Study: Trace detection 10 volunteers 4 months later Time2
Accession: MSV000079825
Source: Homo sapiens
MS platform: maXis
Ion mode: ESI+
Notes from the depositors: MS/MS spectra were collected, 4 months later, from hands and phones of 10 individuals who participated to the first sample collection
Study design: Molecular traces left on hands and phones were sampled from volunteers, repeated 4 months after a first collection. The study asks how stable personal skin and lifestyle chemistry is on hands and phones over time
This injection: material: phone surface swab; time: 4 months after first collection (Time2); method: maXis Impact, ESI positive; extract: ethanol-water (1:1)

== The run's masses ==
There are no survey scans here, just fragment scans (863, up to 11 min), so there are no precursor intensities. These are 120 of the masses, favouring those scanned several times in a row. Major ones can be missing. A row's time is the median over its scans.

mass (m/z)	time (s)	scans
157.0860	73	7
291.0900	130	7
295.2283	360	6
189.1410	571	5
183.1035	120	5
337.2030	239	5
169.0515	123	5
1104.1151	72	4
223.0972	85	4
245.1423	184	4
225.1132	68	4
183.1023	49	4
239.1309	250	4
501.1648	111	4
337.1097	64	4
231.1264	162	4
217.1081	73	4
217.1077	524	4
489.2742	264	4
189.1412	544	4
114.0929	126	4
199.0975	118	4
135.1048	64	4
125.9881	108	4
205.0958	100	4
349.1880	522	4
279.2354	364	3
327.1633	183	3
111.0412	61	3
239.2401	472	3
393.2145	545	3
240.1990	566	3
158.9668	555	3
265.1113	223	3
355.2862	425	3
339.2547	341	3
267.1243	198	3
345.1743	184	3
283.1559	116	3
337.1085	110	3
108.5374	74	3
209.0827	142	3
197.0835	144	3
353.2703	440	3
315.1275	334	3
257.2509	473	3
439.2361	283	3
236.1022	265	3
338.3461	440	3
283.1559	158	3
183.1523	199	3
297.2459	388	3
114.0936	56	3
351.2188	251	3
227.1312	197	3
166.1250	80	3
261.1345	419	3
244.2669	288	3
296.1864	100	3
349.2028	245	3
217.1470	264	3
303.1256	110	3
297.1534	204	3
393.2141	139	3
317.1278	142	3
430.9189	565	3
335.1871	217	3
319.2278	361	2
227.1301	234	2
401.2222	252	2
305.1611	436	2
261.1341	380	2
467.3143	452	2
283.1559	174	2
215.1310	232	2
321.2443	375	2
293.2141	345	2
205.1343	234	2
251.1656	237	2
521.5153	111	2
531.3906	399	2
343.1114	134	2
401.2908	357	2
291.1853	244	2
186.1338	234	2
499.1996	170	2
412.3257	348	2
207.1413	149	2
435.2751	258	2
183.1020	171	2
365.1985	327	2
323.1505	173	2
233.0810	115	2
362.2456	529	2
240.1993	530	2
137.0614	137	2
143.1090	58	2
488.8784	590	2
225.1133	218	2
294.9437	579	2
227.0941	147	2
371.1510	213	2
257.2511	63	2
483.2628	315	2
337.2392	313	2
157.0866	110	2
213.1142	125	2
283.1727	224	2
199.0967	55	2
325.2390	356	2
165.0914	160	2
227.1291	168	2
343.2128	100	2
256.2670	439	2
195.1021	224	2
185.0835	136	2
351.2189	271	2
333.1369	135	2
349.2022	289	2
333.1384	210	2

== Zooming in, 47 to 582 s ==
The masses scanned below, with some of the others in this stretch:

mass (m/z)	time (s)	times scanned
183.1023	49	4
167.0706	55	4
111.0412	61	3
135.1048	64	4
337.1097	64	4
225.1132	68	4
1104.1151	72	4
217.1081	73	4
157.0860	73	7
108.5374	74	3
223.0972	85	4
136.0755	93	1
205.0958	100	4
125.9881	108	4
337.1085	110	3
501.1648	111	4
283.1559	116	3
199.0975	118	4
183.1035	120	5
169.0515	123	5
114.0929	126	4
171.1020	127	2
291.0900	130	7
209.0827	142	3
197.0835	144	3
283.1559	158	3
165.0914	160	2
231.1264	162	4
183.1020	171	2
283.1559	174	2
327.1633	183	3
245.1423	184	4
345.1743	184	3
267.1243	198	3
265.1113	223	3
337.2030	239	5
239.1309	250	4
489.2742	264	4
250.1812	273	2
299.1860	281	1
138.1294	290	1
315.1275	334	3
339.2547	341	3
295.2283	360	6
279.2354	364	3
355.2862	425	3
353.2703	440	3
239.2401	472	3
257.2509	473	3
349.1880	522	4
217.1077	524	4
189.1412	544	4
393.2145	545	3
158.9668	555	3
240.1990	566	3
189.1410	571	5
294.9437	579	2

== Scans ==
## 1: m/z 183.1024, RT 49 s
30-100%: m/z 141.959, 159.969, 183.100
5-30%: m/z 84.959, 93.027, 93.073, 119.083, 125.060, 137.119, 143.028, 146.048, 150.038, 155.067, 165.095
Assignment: Tentative composition C10H15O3+. This scan alone may not settle the call. Much of the strong signal is not assigned to this ion.

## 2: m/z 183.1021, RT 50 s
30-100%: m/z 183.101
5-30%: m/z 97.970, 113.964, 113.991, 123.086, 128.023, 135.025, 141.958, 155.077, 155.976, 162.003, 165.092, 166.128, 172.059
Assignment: Tentative composition C10H15O3+. Much of the strong signal is not assigned to this ion.

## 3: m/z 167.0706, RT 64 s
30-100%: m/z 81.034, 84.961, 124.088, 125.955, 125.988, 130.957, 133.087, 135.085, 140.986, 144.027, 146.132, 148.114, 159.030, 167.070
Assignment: Tentative composition C9H11O3+. Much of the strong signal is not assigned to this ion.

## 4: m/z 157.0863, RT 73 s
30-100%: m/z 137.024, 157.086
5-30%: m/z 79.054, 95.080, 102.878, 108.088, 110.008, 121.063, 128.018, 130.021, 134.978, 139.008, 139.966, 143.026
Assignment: Tentative composition C8H13O3+. This scan alone may not settle the call. Much of the strong signal is not assigned to this ion.

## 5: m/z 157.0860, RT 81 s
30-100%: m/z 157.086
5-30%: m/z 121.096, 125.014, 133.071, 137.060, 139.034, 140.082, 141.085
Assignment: Tentative composition C8H13O3+. This scan alone may not settle the call.

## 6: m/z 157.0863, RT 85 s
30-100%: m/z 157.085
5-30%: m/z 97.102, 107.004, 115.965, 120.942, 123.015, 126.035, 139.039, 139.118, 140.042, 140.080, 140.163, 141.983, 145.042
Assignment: Tentative composition C8H13O3+. This scan alone may not settle the call.

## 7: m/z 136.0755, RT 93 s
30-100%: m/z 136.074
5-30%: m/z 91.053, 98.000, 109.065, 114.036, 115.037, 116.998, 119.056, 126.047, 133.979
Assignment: Tentative composition C8H10NO+.

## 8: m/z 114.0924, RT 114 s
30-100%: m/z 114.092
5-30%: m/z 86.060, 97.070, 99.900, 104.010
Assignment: Tentative composition C6H12NO+.

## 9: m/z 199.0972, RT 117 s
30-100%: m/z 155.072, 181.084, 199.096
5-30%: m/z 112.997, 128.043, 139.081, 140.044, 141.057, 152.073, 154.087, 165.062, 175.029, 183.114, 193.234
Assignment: Tentative composition C10H15O4+. This scan alone may not settle the call. Much of the strong signal is not assigned to this ion.

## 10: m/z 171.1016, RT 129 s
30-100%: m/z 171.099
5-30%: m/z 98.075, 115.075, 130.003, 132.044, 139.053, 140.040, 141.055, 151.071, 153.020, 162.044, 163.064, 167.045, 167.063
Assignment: Tentative composition C9H15O3+. Much of the strong signal is not assigned to this ion.

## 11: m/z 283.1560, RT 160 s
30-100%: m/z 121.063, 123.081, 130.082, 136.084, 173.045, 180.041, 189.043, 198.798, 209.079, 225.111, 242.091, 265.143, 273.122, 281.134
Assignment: Tentative composition C15H23O5+.

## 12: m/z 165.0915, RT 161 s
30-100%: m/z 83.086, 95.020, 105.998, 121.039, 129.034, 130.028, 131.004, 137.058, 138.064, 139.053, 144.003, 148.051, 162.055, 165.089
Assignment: Tentative composition C10H13O2+. Another ion of the same compound would help confirm this. Much of the strong signal is not assigned to this ion.

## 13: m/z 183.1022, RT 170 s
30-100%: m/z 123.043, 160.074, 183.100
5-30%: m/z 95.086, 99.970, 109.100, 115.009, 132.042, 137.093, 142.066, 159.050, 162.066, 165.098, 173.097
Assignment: Tentative composition C10H15O3+. This scan alone may not settle the call. Much of the strong signal is not assigned to this ion.

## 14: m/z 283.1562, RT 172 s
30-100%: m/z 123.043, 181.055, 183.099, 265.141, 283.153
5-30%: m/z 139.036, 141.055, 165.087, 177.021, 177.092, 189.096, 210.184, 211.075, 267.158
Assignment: Tentative composition C15H23O5+. Much of the strong signal is not assigned to this ion.

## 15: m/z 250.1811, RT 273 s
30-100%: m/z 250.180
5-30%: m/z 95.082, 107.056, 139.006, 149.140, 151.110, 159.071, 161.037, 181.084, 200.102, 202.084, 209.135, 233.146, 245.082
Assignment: Tentative composition C15H24NO2+. This scan alone may not settle the call. Much of the strong signal is not assigned to this ion.

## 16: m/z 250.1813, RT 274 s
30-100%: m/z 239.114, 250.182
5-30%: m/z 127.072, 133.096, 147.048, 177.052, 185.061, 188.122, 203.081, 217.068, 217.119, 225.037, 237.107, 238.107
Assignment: Tentative composition C15H24NO2+. This scan alone may not settle the call. Much of the strong signal is not assigned to this ion.

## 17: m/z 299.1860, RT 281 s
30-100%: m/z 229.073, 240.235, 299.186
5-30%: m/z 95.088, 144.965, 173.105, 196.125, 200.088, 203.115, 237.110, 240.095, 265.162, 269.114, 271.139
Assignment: Tentative composition C16H27O5+. This scan alone may not settle the call. Much of the strong signal is not assigned to this ion.

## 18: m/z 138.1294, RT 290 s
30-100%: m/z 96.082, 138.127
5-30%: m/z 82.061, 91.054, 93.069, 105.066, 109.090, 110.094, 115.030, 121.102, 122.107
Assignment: Likely formula C9H15N ([M+H]+, ion C9H16N+). Estimated probability 0.74.
Annotated peaks: m/z 93.069 C7H9+ (loss of C2H7N); m/z 96.082 C6H10N+ (loss of C3H6); m/z 121.102 C9H13+ (loss of NH3); m/z 138.127 precursor
Structure candidates for C9H15N [M+H]+, most likely first: Triallylamine, C=CCN(CC=C)CC=C 0.44; not listed 0.56

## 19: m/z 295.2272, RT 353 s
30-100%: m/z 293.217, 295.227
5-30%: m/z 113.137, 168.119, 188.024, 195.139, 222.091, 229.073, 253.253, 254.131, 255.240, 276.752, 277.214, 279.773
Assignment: Tentative composition C18H31O3+. Much of the strong signal is not assigned to this ion.

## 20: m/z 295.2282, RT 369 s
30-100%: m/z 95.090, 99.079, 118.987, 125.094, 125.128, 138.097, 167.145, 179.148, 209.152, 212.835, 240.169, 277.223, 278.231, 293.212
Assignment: Tentative composition C18H31O3+. This scan alone may not settle the call. Much of the strong signal is not assigned to this ion.

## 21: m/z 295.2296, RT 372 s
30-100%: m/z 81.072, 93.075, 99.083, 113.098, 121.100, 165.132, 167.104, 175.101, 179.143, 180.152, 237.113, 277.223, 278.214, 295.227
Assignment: Tentative composition C18H31O3+. Much of the strong signal is not assigned to this ion.

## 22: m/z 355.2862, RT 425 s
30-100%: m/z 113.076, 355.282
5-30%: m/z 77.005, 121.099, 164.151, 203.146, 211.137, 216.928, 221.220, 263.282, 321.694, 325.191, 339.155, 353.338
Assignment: Tentative composition C21H39O4+. This scan alone may not settle the call. Much of the strong signal is not assigned to this ion.

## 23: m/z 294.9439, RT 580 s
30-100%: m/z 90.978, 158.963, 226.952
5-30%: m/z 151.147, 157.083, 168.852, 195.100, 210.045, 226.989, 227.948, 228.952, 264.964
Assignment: Likely inorganic or metal-containing ion. Estimated probability 0.80.

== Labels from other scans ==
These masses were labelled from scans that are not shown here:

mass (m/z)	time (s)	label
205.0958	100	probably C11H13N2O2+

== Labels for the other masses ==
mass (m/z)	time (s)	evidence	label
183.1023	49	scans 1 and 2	tentatively C10H15O3+ (the spectrum may be mixed)
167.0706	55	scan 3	tentatively C9H11O3+ (the spectrum may be mixed)
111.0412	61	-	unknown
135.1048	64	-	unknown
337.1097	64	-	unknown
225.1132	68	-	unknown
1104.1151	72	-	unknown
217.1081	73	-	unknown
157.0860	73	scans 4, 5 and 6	tentatively C8H13O3+ (the spectrum may be mixed)
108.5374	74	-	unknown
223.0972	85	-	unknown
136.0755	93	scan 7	tentatively C8H10NO+
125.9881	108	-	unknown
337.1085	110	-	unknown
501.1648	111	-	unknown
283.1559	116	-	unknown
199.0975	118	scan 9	tentatively C10H15O4+ (the spectrum may be mixed)
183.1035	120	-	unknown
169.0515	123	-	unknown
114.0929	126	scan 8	tentatively C6H12NO+
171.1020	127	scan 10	tentatively C9H15O3+ (the spectrum may be mixed)
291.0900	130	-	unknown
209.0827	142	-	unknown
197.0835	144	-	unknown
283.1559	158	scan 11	tentatively C15H23O5+
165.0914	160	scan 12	tentatively C10H13O2+ (the spectrum may be mixed)
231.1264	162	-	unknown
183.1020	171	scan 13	tentatively C10H15O3+ (the spectrum may be mixed)
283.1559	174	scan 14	tentatively C15H23O5+ (the spectrum may be mixed)
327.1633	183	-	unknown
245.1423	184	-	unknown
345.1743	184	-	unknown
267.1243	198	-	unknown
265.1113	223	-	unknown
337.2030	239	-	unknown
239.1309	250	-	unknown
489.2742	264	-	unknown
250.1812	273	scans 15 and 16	tentatively C15H24NO2+ (the spectrum may be mixed)
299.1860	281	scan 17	tentatively C16H27O5+ (the spectrum may be mixed)
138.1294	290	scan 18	probably C9H15N [M+H]+
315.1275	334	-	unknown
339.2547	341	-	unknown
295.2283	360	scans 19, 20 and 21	tentatively C18H31O3+ (the spectrum may be mixed)
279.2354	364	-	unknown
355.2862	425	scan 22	tentatively C21H39O4+ (the spectrum may be mixed)
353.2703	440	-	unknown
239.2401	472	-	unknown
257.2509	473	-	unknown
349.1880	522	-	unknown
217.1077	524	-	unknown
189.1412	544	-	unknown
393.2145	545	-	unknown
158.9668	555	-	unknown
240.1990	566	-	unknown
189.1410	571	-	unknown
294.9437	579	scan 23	probably an inorganic or metal-containing ion